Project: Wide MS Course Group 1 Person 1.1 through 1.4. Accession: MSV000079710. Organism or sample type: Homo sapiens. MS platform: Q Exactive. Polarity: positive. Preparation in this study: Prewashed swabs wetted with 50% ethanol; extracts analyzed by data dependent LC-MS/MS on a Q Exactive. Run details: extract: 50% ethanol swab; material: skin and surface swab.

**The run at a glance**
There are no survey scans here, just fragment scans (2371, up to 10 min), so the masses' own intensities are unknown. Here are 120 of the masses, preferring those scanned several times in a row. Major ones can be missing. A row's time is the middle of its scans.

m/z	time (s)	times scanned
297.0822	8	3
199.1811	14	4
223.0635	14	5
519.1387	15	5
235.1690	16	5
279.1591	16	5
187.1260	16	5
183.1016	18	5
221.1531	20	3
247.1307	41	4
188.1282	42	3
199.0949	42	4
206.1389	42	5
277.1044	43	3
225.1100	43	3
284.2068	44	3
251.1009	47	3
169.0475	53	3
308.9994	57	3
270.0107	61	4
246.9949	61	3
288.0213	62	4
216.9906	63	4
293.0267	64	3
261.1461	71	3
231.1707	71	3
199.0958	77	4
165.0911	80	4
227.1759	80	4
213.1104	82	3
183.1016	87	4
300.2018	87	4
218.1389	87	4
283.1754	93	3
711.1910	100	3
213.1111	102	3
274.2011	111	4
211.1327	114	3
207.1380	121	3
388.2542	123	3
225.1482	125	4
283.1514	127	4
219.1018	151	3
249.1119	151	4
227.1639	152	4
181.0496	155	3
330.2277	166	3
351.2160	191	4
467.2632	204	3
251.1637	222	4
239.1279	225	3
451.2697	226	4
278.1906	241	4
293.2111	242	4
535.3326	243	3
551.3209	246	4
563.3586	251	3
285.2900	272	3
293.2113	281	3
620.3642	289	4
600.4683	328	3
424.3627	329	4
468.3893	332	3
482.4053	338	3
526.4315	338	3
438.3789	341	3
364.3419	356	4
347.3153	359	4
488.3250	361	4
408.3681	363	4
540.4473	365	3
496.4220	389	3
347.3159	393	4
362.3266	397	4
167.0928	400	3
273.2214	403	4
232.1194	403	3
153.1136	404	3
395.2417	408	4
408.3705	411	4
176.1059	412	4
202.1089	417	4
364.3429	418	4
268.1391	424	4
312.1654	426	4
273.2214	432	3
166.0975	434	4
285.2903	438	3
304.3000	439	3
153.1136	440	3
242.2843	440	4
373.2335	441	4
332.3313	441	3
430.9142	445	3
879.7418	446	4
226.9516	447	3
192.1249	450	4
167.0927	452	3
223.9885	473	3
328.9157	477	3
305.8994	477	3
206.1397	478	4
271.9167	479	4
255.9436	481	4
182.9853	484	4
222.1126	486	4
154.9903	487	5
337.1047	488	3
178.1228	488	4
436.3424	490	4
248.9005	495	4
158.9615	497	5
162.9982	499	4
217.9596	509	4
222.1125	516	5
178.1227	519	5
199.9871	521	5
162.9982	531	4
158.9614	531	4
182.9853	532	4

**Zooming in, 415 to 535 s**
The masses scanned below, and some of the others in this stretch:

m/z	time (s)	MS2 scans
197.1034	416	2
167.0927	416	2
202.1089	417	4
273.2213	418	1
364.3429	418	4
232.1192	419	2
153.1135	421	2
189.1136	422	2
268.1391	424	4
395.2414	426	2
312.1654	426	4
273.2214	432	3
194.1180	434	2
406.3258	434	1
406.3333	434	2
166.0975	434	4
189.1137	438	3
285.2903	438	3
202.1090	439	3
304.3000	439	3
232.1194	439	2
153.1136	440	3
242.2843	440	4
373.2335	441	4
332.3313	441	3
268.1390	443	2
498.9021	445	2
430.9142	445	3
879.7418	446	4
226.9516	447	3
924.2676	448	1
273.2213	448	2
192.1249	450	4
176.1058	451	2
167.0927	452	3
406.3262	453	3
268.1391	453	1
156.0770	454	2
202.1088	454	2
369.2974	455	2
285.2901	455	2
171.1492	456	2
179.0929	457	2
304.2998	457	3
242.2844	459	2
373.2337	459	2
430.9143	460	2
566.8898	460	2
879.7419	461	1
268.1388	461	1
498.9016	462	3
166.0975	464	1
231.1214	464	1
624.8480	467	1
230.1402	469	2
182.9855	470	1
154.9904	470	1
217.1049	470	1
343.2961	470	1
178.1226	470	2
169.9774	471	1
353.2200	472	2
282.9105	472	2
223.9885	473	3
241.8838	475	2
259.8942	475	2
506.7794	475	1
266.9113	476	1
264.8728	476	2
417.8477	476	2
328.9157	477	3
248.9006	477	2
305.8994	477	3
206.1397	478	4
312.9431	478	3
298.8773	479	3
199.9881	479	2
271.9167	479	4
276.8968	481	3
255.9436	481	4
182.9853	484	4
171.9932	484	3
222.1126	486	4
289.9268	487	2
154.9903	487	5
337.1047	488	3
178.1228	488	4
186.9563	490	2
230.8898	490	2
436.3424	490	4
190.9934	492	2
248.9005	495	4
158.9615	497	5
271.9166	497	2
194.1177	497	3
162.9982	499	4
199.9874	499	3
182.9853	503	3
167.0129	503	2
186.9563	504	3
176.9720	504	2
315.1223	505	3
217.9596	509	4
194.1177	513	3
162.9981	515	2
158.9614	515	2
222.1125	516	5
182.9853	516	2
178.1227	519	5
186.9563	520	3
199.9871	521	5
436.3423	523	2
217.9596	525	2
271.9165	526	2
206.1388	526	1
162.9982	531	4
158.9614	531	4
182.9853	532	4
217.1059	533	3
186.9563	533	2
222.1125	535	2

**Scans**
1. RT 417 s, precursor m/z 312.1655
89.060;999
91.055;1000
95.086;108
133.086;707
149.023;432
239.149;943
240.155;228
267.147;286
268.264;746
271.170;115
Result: Ranked ion formulas (unconfirmed): C12H26NO8+ 0.54. The first would be C12H22O8 as [M+NH4]+. If C12H26NO8+: peaks explained: 239.149 C10H23O6+, 149.023 C8H5O3+, 133.086 C6H13O3+, 95.086 C7H11+, 91.055 C7H7+, 89.060 C4H9O2+.

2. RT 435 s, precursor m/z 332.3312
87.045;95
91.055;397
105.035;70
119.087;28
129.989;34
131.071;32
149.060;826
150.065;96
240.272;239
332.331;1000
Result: Best ion formula, uncertain: C23H42N+. The call may need more than this one scan.

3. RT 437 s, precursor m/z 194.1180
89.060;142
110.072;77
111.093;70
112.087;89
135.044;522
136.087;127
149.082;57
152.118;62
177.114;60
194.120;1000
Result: Losses from the precursor: C3H9N to 135.044. Small ions: 152.118 C8H14N3+, 149.082 C7H9N4+, 136.087 C7H10N3+, 89.060 C4H9O2+. Ranked ion formulas (unconfirmed): C11H16NO2+ 0.42.

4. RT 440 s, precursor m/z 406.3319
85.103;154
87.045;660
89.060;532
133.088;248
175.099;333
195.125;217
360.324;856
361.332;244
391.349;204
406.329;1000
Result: Small ions: 89.060 C4H9O2+, 87.045 C4H7O2+.

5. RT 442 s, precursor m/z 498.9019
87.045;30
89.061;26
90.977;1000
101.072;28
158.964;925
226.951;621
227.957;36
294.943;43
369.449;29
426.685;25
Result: Likely salt cluster ion.

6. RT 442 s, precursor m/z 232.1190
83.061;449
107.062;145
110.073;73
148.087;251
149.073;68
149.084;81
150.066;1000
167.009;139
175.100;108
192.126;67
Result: Ranked ion formulas (unconfirmed): C11H14N5O+ 0.79. The first would be C11H13N5O as [M+H]+. If C11H14N5O+: assigned ions: 150.066 C7H8N3O+, 148.087 C8H10N3+, 83.061 C4H7N2+.

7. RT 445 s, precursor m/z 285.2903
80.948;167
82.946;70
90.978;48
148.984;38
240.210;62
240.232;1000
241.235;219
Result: Losses from the precursor: C2H7N to 240.232. Ranked ion formulas (unconfirmed): C17H37N2O+ 0.12.

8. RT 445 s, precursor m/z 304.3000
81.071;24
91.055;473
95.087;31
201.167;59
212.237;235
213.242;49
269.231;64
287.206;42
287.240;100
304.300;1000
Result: [M]+ of C21H38N: Benzododecinium, CCCCCCCCCCCC[N+](C)(C)Cc1ccccc1, or an isomer much like it. Class: Benzene and substituted derivatives. A better scan would help confirm this.
Assigned peaks:
- 304.300 C21H38N+ (precursor)
- 212.237 C14H30N+
- 91.055 C7H7+
- 81.071 C6H9+

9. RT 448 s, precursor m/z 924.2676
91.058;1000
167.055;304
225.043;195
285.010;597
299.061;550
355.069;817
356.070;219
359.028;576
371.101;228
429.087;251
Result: Likely siloxane background ion.

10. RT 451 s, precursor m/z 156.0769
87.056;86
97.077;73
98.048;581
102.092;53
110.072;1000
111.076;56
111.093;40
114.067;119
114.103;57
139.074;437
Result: Ion C6H10N3O2+, likely [M+H]+ of C6H9N3O2; structure open.
Assigned peaks:
- 139.074 C6H9N3O+•
- 114.067 C4H8N3O+
- 110.072 C5H8N3+
- 97.077 C5H9N2+
- 87.056 C3H7N2O+

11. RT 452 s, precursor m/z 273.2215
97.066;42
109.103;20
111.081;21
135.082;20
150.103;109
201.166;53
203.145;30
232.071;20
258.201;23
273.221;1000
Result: Best ion formula, uncertain: C19H29O+. A better scan would help confirm this.

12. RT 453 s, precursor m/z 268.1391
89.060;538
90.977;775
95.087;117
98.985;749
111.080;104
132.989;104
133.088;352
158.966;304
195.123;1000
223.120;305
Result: Best ion formula, uncertain: C10H22NO7+. The call may need more than this one scan.

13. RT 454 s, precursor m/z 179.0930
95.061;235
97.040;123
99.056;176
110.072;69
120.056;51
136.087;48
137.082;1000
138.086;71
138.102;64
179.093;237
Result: Ion C8H11N4O+, likely [M+H]+ of C8H10N4O; structure open.
Assigned peaks:
- 179.093 C8H11N4O+ (precursor)
- 137.082 C6H9N4+
- 136.087 C7H10N3+
- 120.056 C6H6N3+
- 110.072 C5H8N3+
- 99.056 C4H7N2O+
- 97.040 C4H5N2O+
- 95.061 C5H7N2+

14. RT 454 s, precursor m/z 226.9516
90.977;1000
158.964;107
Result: Likely salt cluster ion.

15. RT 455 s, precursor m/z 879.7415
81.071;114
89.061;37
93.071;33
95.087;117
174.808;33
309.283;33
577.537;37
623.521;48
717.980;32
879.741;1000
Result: The ion is C55H100NaO6+. A better scan would help confirm this.

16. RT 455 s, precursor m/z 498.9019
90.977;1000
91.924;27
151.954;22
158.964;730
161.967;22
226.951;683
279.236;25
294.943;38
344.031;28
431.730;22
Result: Likely salt cluster ion.

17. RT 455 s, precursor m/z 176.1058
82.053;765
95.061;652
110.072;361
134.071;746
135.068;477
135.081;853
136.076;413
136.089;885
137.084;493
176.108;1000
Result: Small ions: 136.076 C8H10NO+, 135.081 C9H11O+, 134.071 C7H8N3+, 110.072 C5H8N3+.

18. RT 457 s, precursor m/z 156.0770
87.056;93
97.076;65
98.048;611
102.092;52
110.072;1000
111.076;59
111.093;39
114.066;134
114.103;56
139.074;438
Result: Ion C6H10N3O2+, likely [M+H]+ of C6H9N3O2; structure open.
Assigned peaks:
- 139.074 C6H9N3O+•
- 114.066 C4H8N3O+
- 110.072 C5H8N3+
- 97.076 C5H9N2+
- 87.056 C3H7N2O+

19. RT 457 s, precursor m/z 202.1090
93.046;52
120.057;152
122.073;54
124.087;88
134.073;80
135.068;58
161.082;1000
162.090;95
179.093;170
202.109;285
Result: Best ion formula, uncertain: C10H12N5+. Another ion of the same compound would help confirm this.
Assigned peaks:
- 202.109 C10H12N5+ (precursor)
- 161.082 C8H9N4+
- 124.087 C6H10N3+

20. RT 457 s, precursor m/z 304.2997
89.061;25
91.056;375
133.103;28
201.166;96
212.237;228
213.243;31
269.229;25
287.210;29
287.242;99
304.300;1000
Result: The ion is C21H38N+. A better scan would help confirm this.

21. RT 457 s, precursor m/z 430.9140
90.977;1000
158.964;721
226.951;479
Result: Likely salt cluster ion.

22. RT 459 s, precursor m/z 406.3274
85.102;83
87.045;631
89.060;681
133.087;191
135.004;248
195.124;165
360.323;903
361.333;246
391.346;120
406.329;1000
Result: Best ion formula, uncertain: C23H45NNaO3+. A better scan would help confirm this.
Possible structures for C23H45NO3 [M+Na]+ (probability):
- 11-(dodecanoylamino)undecanoic acid, CCCCCCCCCCCC(=O)NCCCCCCCCCCC(=O)O 0.09
- 2-methyl-13-(nonylamino)-4-oxotridecanoic acid, CCCCCCCCCNCCCCCCCCCC(=O)CC(C)C(=O)O 0.04
- none of these 0.87
Assigned peaks:
- 406.329 C23H45NNaO3+ (precursor)
- 360.323 C22H43NNaO+
- 87.045 C4H7O2+

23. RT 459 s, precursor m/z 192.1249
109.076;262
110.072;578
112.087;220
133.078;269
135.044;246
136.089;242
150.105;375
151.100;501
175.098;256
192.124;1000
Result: The ion is C9H14N5+. Another ion of the same compound would help confirm this.

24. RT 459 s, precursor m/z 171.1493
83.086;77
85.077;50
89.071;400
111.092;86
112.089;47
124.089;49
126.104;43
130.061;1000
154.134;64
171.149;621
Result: Best ion formula, uncertain: C9H19N2O+.

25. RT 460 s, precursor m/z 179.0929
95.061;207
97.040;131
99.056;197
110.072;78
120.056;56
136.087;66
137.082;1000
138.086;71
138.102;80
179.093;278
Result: The ion is C8H11N4O+.
Assigned peaks:
- 179.093 C8H11N4O+ (precursor)
- 137.082 C6H9N4+
- 136.087 C7H10N3+
- 120.056 C6H6N3+
- 110.072 C5H8N3+
- 99.056 C4H7N2O+
- 97.040 C4H5N2O+
- 95.061 C5H7N2+

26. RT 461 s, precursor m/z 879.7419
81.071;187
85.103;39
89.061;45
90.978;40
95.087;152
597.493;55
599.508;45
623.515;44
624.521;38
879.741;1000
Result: The ion is C55H100NaO6+. A better scan would help confirm this.

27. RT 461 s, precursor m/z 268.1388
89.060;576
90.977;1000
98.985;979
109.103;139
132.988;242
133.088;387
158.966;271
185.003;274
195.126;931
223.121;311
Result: Best ion formula, uncertain: C10H22NO7+. The call may need more than this one scan. Much of the strong signal is not assigned to this ion.

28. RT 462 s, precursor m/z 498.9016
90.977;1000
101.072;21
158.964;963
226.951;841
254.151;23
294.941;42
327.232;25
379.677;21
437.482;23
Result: Likely salt cluster ion.

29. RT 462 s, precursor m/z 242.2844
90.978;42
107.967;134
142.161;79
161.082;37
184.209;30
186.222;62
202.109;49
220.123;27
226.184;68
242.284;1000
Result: The ion is C16H36N+.

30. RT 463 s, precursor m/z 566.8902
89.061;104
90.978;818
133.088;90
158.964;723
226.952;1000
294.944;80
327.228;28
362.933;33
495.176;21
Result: Likely salt cluster ion.

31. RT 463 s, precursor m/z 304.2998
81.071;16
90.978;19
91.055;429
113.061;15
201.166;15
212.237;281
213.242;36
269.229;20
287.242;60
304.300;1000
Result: [M]+ of C21H38N: Benzododecinium, CCCCCCCCCCCC[N+](C)(C)Cc1ccccc1, or an isomer much like it. A better scan would help confirm this.
Assigned peaks:
- 304.300 C21H38N+ (precursor)
- 212.237 C14H30N+
- 91.055 C7H7+

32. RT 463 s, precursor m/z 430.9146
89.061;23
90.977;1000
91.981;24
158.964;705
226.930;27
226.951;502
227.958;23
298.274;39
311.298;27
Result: Likely salt cluster ion.

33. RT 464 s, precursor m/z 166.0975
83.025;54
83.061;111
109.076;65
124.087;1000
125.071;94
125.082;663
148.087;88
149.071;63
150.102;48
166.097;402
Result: Ion C8H12N3O+, likely [M+H]+ of C8H11N3O; structure open.
Possible structures for C8H11N3O [M+H]+ (probability):
- N-(2,5-dimethylpyrimidin-4-yl)acetamide, CC(=O)Nc1nc(C)ncc1C (in silico) 0.09
- CC(=O)Nc1cnc(C)nc1C (in silico) 0.04
- CC(=O)Nc1nc(C)cnc1C (in silico) 0.04
- none of these 0.83
Assigned peaks:
- 166.097 C8H12N3O+ (precursor)
- 149.071 C8H9N2O+
- 148.087 C8H10N3+
- 125.071 C6H9N2O+
- 124.087 C6H10N3+
- 109.076 C6H9N2+
- 83.061 C4H7N2+
- 83.025 C3H3N2O+

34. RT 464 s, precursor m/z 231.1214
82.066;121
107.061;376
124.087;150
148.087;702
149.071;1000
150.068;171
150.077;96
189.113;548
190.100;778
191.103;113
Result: Small ions: 148.087 C8H10N3+, 124.087 C6H10N3+, 107.061 C6H7N2+, 82.066 C5H8N+.

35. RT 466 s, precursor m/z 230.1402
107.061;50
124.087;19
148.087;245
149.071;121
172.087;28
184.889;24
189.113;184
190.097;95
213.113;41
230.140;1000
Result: The ion is C12H16N5+.
Assigned peaks:
- 230.140 C12H16N5+ (precursor)
- 213.113 C12H13N4+
- 189.113 C10H13N4+
- 172.087 C10H10N3+
- 148.087 C8H10N3+
- 124.087 C6H10N3+
- 107.061 C6H7N2+

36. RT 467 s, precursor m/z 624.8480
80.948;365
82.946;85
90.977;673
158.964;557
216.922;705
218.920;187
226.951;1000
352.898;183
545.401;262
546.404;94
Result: Likely inorganic or metal-containing ion.

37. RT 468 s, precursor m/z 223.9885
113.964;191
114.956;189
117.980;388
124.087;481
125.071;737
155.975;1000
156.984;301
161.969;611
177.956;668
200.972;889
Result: Likely inorganic or metal-containing ion.

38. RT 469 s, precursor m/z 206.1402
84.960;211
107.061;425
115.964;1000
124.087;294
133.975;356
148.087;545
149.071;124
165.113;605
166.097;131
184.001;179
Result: The ion is C10H16N5+. A better scan would help confirm this.

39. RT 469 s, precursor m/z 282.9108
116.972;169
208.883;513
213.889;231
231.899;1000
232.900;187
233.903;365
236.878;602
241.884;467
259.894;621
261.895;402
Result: Likely inorganic or metal-containing ion.

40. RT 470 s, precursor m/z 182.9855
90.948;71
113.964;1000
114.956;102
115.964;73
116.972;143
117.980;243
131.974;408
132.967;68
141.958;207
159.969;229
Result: Likely inorganic or metal-containing ion.

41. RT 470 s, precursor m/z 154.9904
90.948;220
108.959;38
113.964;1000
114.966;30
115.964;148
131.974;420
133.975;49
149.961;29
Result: Likely inorganic or metal-containing ion.

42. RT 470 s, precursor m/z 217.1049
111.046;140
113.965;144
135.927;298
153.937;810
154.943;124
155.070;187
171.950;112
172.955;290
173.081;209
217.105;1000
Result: Best ion formula, uncertain: C9H14N4NaO+. The call may need more than this one scan. Much of the strong signal is not assigned to this ion.

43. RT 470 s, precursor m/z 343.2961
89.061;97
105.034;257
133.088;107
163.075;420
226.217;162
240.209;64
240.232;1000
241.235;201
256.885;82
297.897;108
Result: Ranked ion formulas (unconfirmed): C19H39N2O3+ 0.38.

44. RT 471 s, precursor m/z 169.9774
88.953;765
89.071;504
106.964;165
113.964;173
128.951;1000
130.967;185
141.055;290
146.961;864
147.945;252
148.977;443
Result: Likely inorganic or metal-containing ion.

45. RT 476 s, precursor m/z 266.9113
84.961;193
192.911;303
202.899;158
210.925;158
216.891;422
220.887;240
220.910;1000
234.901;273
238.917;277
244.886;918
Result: Likely inorganic or metal-containing ion.

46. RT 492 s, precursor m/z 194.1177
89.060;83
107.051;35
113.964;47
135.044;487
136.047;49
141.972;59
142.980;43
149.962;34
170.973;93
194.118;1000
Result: The ion is C11H16NO2+.
Assigned peaks:
- 194.118 C11H16NO2+ (precursor)
- 135.044 C8H7O2+

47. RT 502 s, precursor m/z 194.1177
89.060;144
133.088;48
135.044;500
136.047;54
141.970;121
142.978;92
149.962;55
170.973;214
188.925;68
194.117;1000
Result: The ion is C11H16NO2+.
Assigned peaks:
- 194.117 C11H16NO2+ (precursor)
- 135.044 C8H7O2+

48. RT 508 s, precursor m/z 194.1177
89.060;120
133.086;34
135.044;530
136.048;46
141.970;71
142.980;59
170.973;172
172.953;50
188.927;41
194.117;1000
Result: The ion is C11H16NO2+.
Assigned peaks:
- 194.117 C11H16NO2+ (precursor)
- 135.044 C8H7O2+

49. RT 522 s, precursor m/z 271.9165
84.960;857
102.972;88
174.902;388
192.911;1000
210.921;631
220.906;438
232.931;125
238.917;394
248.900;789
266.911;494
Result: Likely inorganic or metal-containing ion.

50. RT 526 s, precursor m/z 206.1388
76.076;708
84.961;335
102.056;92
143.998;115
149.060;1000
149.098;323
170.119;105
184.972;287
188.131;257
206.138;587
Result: The ion is C9H20NO4+. Much of the strong signal is not assigned to this ion.

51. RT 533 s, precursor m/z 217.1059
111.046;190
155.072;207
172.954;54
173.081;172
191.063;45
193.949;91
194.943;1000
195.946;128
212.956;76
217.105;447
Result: Likely inorganic or metal-containing ion. A better scan would help confirm this.

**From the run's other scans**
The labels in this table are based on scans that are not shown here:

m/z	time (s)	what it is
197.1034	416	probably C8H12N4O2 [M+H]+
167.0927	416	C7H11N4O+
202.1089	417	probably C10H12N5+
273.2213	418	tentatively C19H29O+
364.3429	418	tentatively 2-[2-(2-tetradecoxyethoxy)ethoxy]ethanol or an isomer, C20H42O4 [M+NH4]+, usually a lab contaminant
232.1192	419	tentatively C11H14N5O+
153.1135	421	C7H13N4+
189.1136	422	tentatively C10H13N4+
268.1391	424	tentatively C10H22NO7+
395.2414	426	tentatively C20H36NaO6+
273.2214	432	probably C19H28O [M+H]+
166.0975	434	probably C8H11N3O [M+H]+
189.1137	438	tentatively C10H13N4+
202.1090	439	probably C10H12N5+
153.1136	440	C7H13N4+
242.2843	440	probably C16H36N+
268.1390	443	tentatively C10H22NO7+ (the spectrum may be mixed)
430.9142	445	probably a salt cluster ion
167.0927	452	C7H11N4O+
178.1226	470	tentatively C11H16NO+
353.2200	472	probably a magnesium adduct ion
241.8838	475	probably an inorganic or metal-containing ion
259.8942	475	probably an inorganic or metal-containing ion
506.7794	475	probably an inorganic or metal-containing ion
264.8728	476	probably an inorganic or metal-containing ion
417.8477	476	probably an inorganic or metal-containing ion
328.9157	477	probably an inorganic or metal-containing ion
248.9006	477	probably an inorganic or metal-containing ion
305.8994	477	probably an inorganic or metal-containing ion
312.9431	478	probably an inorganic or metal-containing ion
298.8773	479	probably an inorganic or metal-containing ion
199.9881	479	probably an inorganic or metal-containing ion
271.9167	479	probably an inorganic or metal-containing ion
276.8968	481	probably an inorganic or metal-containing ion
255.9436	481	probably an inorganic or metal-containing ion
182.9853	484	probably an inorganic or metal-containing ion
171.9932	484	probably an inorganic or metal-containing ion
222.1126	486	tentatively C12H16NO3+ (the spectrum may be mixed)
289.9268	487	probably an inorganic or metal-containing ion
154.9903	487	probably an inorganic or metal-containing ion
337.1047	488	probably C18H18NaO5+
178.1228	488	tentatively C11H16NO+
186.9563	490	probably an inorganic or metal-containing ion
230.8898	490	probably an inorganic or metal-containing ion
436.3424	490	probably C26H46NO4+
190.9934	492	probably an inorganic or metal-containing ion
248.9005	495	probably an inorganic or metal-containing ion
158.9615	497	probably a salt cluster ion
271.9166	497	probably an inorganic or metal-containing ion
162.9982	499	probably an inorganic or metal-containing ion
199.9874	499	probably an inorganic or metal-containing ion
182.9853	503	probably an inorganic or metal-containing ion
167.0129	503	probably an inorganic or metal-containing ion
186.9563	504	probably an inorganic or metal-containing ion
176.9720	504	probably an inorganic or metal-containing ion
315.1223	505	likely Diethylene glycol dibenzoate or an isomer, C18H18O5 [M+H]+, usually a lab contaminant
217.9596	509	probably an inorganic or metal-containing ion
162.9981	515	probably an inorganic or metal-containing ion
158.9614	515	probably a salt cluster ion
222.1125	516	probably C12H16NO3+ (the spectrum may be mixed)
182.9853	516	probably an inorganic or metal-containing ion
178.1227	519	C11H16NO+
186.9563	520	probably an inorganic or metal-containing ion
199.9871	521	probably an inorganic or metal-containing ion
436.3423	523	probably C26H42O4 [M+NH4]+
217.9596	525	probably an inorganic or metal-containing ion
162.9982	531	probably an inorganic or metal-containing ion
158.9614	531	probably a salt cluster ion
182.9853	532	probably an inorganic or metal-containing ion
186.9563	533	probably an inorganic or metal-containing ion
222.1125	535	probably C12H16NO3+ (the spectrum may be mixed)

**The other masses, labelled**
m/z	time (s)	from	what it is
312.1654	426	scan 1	no label
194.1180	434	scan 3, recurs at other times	no label (perhaps background, or a peak's tail)
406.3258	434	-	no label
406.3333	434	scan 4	no label
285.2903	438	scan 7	no label
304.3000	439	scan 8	likely Benzododecinium or an isomer, C21H38N [M]+, usually a lab contaminant
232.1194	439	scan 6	no label
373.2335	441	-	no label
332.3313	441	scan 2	tentatively C23H42N+
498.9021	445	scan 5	probably a salt cluster ion
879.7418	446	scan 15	probably C55H100NaO6+
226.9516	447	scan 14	probably a salt cluster ion
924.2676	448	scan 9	probably a siloxane background ion
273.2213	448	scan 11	tentatively C19H29O+
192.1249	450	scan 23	probably C9H14N5+
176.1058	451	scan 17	no label
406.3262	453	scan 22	tentatively C23H45NNaO3+
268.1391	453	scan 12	tentatively C10H22NO7+
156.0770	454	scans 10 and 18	probably C6H9N3O2 [M+H]+
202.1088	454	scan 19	tentatively C10H12N5+
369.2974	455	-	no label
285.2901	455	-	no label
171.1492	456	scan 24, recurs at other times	tentatively C9H19N2O+ (perhaps background, or a peak's tail)
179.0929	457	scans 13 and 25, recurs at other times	probably C8H10N4O [M+H]+ (perhaps background, or a peak's tail)
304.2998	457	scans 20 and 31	likely Benzododecinium or an isomer, C21H38N [M]+, usually a lab contaminant
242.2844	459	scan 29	probably C16H36N+
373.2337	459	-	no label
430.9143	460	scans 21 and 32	probably a salt cluster ion
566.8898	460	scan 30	probably a salt cluster ion
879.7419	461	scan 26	probably C55H100NaO6+
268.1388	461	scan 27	tentatively C10H22NO7+ (the spectrum may be mixed)
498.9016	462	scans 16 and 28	probably a salt cluster ion
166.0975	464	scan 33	probably C8H11N3O [M+H]+
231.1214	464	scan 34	no label
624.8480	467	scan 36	probably an inorganic or metal-containing ion
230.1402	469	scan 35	C12H16N5+
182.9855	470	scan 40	probably an inorganic or metal-containing ion
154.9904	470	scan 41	probably an inorganic or metal-containing ion
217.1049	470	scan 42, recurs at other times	tentatively C9H14N4NaO+ (the spectrum may be mixed) (perhaps background, or a peak's tail)
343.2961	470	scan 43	no label
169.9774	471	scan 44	probably an inorganic or metal-containing ion
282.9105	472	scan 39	probably an inorganic or metal-containing ion
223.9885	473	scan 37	probably an inorganic or metal-containing ion
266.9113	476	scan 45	probably an inorganic or metal-containing ion
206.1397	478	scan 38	probably C10H16N5+
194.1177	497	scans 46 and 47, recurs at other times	C11H16NO2+ (perhaps background, or a peak's tail)
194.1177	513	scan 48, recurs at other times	C11H16NO2+ (perhaps background, or a peak's tail)
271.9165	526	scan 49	probably an inorganic or metal-containing ion
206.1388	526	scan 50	probably C9H20NO4+ (the spectrum may be mixed)
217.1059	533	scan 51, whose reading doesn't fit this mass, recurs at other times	no label (perhaps background, or a peak's tail)